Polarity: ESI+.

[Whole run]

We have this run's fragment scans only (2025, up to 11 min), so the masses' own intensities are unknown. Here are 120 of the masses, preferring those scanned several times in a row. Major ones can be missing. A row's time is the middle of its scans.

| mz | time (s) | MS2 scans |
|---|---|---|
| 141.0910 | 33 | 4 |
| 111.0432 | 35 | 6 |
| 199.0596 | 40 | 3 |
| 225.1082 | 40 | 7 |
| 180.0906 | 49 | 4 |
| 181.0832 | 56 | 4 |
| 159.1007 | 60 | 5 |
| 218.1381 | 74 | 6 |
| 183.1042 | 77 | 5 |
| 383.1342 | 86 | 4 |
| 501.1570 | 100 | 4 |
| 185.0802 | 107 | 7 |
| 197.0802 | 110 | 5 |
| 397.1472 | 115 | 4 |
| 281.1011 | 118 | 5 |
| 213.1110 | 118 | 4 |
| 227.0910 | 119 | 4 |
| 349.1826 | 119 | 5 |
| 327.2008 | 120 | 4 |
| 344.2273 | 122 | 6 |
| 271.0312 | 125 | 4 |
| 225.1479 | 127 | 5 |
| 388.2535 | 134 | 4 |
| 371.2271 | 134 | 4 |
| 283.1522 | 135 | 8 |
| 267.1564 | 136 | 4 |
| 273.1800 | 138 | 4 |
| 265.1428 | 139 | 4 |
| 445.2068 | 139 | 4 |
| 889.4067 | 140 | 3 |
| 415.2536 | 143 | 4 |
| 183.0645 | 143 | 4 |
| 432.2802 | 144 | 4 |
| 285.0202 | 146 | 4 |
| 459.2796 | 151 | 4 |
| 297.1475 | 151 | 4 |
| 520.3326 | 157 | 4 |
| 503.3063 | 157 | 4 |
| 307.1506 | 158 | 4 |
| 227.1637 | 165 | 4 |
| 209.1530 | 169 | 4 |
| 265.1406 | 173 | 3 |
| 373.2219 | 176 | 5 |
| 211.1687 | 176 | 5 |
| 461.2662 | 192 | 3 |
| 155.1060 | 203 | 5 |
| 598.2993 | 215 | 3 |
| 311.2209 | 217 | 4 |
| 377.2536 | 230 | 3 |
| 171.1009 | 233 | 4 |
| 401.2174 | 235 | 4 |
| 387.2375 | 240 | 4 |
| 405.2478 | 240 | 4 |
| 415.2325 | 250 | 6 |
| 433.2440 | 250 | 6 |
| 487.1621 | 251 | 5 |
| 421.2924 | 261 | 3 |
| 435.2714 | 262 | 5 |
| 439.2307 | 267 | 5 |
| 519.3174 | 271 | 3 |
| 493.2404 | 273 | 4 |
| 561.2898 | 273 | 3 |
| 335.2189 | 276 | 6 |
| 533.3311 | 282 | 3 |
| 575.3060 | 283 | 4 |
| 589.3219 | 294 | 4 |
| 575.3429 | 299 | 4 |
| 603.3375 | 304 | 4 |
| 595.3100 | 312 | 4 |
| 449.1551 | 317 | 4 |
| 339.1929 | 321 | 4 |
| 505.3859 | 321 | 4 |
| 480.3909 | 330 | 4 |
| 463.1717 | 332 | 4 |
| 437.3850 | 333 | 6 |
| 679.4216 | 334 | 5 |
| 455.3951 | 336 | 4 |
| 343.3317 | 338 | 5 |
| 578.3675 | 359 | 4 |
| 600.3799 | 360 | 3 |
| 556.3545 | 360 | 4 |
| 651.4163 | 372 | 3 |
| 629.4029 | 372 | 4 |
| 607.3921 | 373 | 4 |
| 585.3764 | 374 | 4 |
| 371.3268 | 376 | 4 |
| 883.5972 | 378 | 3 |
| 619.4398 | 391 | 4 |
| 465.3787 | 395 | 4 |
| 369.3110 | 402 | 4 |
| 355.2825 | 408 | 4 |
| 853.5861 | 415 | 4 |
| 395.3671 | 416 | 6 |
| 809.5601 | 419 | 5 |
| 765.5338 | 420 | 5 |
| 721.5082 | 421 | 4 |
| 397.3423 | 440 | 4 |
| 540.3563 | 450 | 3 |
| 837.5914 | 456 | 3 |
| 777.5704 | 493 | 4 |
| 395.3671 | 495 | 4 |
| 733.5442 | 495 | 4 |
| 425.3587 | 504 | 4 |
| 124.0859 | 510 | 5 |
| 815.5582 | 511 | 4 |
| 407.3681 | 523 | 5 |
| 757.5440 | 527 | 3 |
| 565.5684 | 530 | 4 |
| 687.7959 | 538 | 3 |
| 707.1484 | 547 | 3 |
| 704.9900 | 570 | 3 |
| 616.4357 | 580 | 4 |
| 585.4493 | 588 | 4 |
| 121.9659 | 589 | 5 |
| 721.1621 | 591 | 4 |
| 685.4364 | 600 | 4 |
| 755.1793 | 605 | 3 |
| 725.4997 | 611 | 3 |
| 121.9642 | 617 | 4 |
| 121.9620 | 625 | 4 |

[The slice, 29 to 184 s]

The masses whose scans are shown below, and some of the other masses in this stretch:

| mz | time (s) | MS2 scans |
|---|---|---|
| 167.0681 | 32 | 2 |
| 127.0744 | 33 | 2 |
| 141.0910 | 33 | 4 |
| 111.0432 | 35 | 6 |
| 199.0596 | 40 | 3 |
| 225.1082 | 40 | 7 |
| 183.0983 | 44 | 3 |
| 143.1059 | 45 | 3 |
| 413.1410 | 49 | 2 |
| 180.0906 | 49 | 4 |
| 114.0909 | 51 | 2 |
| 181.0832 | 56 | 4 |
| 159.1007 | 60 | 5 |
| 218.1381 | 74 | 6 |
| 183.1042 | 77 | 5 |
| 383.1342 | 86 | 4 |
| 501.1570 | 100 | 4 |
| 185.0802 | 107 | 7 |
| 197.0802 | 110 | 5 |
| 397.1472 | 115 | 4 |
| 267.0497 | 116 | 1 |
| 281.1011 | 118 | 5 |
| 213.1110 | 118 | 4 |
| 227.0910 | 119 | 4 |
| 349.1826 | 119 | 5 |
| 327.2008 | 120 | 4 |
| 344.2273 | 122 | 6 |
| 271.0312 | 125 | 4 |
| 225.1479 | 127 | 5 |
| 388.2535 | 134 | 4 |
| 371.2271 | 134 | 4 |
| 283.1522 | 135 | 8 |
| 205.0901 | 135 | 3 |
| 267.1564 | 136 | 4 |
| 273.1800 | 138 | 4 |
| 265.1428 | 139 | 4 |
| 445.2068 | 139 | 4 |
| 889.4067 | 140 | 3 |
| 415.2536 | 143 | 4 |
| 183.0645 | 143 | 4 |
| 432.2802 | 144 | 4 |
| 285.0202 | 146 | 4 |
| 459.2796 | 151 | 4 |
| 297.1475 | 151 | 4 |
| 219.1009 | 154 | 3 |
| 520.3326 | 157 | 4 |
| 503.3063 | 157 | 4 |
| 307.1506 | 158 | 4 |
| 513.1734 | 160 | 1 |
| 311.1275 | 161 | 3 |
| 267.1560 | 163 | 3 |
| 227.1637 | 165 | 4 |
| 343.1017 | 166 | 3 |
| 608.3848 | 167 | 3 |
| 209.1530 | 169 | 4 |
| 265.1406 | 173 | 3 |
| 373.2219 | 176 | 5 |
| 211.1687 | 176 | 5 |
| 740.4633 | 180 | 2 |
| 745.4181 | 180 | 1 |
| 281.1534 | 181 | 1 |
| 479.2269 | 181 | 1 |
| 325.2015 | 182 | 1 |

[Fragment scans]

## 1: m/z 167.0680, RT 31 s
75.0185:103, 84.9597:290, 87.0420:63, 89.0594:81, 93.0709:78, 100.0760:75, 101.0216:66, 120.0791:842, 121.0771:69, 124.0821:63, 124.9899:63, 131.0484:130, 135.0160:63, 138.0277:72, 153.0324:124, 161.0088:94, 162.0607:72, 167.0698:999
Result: Small ions: 100.0760 C5H10NO+, 89.0594 C4H9O2+. No confident formula. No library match.

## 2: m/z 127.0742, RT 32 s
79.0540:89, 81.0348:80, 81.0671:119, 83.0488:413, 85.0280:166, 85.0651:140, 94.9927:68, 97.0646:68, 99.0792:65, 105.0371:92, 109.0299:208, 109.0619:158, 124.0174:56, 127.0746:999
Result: Mass differences fit CO to 99.0792, C3H6 to 85.0280. Small ions: 97.0646 C6H9O+, 85.0651 C5H9O+, 85.0280 C4H5O2+, 83.0488 C5H7O+, 79.0540 C6H7+. No confident formula. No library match.

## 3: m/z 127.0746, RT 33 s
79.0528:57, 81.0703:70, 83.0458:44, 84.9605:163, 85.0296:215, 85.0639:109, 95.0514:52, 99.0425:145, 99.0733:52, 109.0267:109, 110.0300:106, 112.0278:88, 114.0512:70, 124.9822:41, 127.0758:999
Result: Ion formula probably C7H11O2+. This scan alone may not settle the call.

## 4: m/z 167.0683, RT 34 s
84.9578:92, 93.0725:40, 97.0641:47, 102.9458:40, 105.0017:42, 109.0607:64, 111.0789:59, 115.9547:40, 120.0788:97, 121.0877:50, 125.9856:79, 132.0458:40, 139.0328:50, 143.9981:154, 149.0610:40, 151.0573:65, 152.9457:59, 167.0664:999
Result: Ion formula probably C7H12NaO3+. This ion alone may not settle the call.

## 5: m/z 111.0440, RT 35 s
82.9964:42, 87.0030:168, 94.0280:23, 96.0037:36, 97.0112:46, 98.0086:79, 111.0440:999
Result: Composition C6H7O2+; not identified further. This scan alone may not settle the call.

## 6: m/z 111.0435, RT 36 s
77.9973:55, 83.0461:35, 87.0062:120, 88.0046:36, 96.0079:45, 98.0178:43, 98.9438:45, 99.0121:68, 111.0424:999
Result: Composition C6H7O2+; not identified further. This scan alone may not settle the call.

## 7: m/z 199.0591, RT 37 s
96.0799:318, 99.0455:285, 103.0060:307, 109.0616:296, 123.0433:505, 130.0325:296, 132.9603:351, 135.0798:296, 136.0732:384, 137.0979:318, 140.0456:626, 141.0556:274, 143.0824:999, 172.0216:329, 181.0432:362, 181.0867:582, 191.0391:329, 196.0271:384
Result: Composition C9H11O5+; not identified further. This scan alone may not settle the call.

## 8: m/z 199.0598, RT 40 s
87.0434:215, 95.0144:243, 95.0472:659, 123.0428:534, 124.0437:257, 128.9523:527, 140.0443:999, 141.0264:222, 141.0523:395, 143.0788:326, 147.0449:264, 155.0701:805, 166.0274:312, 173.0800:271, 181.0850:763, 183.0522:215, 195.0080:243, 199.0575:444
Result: Composition C9H11O5+; not identified further.

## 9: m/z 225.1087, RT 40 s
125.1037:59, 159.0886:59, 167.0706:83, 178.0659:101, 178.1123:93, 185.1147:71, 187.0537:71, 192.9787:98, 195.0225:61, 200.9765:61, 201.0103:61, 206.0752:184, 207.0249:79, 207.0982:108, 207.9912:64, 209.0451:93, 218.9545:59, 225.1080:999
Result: Mass differences fit H2O to 207.0982. No confident formula. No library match.

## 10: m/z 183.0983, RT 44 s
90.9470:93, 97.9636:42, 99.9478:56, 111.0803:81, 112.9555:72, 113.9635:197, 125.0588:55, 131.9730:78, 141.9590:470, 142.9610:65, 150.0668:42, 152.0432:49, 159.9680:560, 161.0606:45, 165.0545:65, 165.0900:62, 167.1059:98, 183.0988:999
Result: Reads as inorganic or metal-containing ion. This scan alone may not settle the call. Estimated probability 0.78.

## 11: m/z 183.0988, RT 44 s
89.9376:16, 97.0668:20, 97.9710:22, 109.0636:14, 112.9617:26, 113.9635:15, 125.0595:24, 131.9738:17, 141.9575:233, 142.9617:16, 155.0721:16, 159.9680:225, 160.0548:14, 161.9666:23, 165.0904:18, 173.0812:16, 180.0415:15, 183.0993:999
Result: Reads as inorganic or metal-containing ion. This scan alone may not settle the call. Estimated probability 0.78.

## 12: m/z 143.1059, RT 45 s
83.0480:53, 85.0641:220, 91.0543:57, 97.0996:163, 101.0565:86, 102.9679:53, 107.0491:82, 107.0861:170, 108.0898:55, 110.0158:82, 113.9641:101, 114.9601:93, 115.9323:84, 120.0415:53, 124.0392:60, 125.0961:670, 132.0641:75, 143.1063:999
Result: Likely formula C8H14O2 ([M+H]+, ion C8H15O2+). This scan alone may not settle the call. Estimated probability 0.74.
Fragment ions:
  83.0480 C5H7O+
  85.0641 C5H9O+
  91.0543 C7H7+
  107.0861 C8H11+
  125.0961 C8H13O+
  143.1063 C8H15O2+ (precursor)

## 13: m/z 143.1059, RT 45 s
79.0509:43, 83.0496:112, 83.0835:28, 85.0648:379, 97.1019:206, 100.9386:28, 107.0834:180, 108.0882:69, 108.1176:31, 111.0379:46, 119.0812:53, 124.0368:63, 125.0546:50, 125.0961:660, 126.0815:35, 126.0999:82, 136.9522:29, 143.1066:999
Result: Likely formula C8H14O2 ([M+H]+, ion C8H15O2+). This scan alone may not settle the call. Estimated probability 0.84.
Ranked candidates for C8H14O2 [M+H]+:
  8% gamma-Octanolactone, CCCCC1CCC(=O)O1
  3% 3,6-Octanedione, CCC(=O)CCC(=O)CC
  3% 6-methylheptane-2,5-dione, CC(=O)CCC(=O)C(C)C
  3% 3-methylheptane-2,6-dione, CC(=O)CCC(C)C(C)=O
  3% 2,5-Octanedione, CCCC(=O)CCC(C)=O
  80% none of these
Fragment ions:
  83.0496 C5H7O+
  85.0648 C5H9O+
  125.0961 C8H13O+
  143.1066 C8H15O2+ (precursor)

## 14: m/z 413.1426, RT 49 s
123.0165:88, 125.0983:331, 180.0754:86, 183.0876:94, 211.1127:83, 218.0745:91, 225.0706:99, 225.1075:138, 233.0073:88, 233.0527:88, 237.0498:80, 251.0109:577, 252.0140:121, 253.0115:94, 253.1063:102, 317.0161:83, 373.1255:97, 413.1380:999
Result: Ion formula probably C17H26NaO10+. This ion alone may not settle the call.

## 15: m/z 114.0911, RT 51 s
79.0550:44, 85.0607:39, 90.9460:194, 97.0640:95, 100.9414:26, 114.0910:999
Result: Composition C6H12NO+; not identified further.

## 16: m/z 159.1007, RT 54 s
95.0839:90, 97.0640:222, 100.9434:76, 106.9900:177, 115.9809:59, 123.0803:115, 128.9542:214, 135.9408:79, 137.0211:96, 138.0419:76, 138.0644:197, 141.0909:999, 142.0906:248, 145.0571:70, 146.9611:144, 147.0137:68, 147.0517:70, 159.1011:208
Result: Likely formula C8H14O3 ([M+H]+, ion C8H15O3+). This scan alone may not settle the call. Estimated probability 0.77.
Fragment ions:
  97.0640 C6H9O+
  123.0803 C8H11O+
  141.0909 C8H13O2+
  159.1011 C8H15O3+ (precursor)

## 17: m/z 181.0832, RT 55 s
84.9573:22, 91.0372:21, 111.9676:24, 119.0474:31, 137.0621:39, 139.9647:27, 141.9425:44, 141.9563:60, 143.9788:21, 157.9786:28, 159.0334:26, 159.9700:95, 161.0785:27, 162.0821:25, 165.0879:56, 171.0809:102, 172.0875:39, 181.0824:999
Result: Elutes with scan 16, and the two masses fit one molecule, C8H14O3, as [M+H]+ there and [M+Na]+ here. So this ion is probably C8H14NaO3+.

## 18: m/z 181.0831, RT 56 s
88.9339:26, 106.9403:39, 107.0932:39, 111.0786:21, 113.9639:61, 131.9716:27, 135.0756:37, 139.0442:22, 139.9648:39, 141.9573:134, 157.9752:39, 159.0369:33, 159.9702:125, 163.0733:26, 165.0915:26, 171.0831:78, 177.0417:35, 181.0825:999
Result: Comes out with scan 16, and the two masses fit one molecule, C8H14O3, as [M+H]+ there and [M+Na]+ here. That would make the ion C8H14NaO3+.

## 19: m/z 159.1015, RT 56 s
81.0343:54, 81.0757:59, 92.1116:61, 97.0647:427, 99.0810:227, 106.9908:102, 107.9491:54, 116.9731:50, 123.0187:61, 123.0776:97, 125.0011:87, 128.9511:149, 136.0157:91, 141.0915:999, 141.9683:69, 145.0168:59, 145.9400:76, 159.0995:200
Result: Composition C8H15O3+; not identified further. This scan alone may not settle the call.

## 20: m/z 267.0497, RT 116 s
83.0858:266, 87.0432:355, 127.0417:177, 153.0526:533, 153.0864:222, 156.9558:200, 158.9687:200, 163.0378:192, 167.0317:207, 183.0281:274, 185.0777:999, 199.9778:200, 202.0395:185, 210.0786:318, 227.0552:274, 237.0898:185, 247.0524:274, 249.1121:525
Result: Small ions: 87.0432 C4H7O2+, 83.0858 C6H11+. No confident formula. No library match.

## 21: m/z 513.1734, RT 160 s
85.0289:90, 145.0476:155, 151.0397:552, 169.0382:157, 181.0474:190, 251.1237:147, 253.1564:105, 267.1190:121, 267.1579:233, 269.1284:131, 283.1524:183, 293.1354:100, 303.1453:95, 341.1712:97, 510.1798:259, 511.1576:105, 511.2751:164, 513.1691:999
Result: No confident formula. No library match.

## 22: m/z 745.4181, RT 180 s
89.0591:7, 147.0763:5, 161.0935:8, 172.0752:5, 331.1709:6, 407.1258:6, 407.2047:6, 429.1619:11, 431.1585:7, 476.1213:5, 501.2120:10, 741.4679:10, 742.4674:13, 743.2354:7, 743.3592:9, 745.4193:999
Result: Ion formula probably C32H66NaO17+. This scan alone may not settle the call.

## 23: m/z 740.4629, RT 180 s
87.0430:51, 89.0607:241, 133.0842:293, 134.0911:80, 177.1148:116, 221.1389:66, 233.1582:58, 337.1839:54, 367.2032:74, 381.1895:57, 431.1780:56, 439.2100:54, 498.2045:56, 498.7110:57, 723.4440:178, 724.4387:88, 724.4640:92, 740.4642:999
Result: Ion formula probably C32H70NO17+. This scan alone may not settle the call.

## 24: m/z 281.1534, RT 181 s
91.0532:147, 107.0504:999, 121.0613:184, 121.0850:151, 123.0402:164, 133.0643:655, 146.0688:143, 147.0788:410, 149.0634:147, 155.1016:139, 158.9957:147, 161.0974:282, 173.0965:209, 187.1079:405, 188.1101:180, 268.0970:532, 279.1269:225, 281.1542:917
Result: Small ions: 121.0850 C5H13O3+, 91.0532 C7H7+. No confident formula. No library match.

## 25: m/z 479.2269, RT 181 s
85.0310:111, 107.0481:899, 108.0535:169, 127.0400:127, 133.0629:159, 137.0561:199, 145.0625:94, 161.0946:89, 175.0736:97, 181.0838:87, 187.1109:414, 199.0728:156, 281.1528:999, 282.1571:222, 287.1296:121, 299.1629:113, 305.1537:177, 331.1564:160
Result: Likely formula C25H34O9 ([M+H]+, ion C25H35O9+). This scan alone may not settle the call. Estimated probability 0.78.
Ranked candidates for C25H34O9 [M+H]+:
  25% OCC1OC(OC(CCc2ccc(O)cc2)CC(O)CCc2ccc(O)cc2)C(O)C(O)C1O
  9% OCC1OC(OC(CCCCc2ccc(O)c(O)c2)CCc2ccc(O)cc2)C(O)C(O)C1O
  3% OCC1OC(OC(CCc2ccc(O)cc2)C(O)CCCc2ccc(O)cc2)C(O)C(O)C1O
  63% none of these
Fragment ions:
  107.0481 C7H7O+
  161.0946 C11H13O+
  175.0736 C11H11O2+
  187.1109 C13H15O+
  281.1528 C19H21O2+
  299.1629 C19H23O3+

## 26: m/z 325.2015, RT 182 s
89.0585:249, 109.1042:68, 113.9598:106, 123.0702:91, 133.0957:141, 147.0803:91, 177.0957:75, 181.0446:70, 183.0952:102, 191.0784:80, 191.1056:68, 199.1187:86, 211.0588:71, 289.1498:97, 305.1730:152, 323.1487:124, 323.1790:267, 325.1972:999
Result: No confident formula. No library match.

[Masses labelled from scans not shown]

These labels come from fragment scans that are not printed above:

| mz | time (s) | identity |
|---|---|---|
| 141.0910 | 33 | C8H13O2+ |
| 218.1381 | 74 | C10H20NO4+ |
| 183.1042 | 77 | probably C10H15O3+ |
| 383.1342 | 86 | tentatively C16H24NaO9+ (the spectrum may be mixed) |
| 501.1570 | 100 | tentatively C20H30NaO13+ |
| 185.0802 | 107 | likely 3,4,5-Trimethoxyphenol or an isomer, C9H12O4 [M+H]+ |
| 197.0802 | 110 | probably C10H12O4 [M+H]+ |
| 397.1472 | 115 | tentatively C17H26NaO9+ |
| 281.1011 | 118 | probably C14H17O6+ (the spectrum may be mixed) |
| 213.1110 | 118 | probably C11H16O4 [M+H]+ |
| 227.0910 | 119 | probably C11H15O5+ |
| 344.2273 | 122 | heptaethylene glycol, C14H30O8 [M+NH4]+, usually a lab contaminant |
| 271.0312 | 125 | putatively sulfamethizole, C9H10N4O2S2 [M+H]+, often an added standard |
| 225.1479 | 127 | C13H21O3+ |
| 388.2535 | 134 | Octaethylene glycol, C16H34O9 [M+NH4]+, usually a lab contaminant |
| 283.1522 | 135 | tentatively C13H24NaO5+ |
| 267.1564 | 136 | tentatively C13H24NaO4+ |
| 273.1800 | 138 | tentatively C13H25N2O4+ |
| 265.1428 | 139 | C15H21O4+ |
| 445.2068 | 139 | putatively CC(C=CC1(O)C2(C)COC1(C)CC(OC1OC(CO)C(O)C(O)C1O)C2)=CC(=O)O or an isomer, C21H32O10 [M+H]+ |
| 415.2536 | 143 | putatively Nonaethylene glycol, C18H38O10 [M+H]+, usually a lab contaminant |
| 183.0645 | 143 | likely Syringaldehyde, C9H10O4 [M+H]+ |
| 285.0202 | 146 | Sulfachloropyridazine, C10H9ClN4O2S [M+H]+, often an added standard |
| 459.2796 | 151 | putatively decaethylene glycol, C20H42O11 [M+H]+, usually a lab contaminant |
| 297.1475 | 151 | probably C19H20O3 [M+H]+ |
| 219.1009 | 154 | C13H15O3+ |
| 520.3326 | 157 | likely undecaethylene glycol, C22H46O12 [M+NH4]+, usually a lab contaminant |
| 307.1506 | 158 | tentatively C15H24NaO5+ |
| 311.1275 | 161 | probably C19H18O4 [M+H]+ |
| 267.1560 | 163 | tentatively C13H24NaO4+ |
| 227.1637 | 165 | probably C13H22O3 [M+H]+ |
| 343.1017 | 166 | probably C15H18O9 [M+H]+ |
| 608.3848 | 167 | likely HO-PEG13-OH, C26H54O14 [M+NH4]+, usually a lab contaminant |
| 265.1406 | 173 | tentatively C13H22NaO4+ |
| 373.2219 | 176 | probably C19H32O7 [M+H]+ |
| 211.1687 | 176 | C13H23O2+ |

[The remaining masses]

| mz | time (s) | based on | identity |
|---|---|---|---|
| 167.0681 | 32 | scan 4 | tentatively C7H12NaO3+ |
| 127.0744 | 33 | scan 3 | tentatively C7H11O2+ |
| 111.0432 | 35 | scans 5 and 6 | probably C6H7O2+ |
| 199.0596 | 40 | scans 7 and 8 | probably C9H11O5+ |
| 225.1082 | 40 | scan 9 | unassigned |
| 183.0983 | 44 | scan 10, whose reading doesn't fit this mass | unassigned |
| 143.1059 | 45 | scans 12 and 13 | probably C8H14O2 [M+H]+ |
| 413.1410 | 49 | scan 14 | tentatively C17H26NaO10+ |
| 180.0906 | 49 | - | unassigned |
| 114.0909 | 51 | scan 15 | probably C6H12NO+ |
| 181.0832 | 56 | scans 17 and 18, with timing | probably [M+Na]+ of the molecule that gives 159.1007 (C8H14O3) |
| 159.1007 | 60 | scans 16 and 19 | probably C8H14O3 [M+H]+ |
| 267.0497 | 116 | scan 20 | unassigned |
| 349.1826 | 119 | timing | probably [M+Na]+ of the molecule that gives 344.2273 (heptaethylene glycol), usually a lab contaminant |
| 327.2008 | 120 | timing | probably [M+H]+ of the molecule that gives 344.2273 (heptaethylene glycol), usually a lab contaminant |
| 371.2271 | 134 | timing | probably [M+H]+ of the molecule that gives 388.2535 (Octaethylene glycol), usually a lab contaminant |
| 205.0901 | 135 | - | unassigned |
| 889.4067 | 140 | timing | probably [2M+H]+ of the molecule that gives 445.2068 (C21H32O10) |
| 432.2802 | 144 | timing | probably [M+NH4]+ of the molecule that gives 415.2536 (putatively Nonaethylene glycol), usually a lab contaminant |
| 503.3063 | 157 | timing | probably [M+H]+ of the molecule that gives 520.3326 (likely undecaethylene glycol), usually a lab contaminant |
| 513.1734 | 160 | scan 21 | unassigned |
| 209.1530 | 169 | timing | probably [M+H-H2O]+ of the molecule that gives 227.1637 (C13H22O3) |
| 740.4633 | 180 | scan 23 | tentatively C32H70NO17+, in a PEG-type series, so probably a contaminant |
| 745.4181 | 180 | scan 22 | tentatively C32H66NaO17+ |
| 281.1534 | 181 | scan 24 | unassigned |
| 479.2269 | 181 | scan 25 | probably C25H34O9 [M+H]+ |
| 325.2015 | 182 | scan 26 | unassigned |

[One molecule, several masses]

- At 60 s, 2 masses probably come from one molecule, C8H14O3: 159.1007 [M+H]+ and 181.0832 [M+Na]+.
- At 122 s, 3 masses probably come from one molecule, heptaethylene glycol (C14H30O8), usually a lab contaminant: 344.2273 [M+NH4]+, 327.2008 [M+H]+ and 349.1826 [M+Na]+.
- At 134 s, 2 masses probably come from one molecule, Octaethylene glycol (C16H34O9), usually a lab contaminant: 388.2535 [M+NH4]+ and 371.2271 [M+H]+.
- At 139 s, 2 masses probably come from one molecule, putatively CC(C=CC1(O)C2(C)COC1(C)CC(OC1OC(CO)C(O)C(O)C1O)C2)=CC(=O)O or an isomer (C21H32O10): 445.2068 [M+H]+ and 889.4067 [2M+H]+.
- At 143 s, 2 masses probably come from one molecule, putatively Nonaethylene glycol (C18H38O10), usually a lab contaminant: 415.2536 [M+H]+ and 432.2802 [M+NH4]+.
- At 157 s, 2 masses probably come from one molecule, likely undecaethylene glycol (C22H46O12), usually a lab contaminant: 520.3326 [M+NH4]+ and 503.3063 [M+H]+.
- At 165 s, 2 masses probably come from one molecule, C13H22O3: 227.1637 [M+H]+ and 209.1530 [M+H-H2O]+.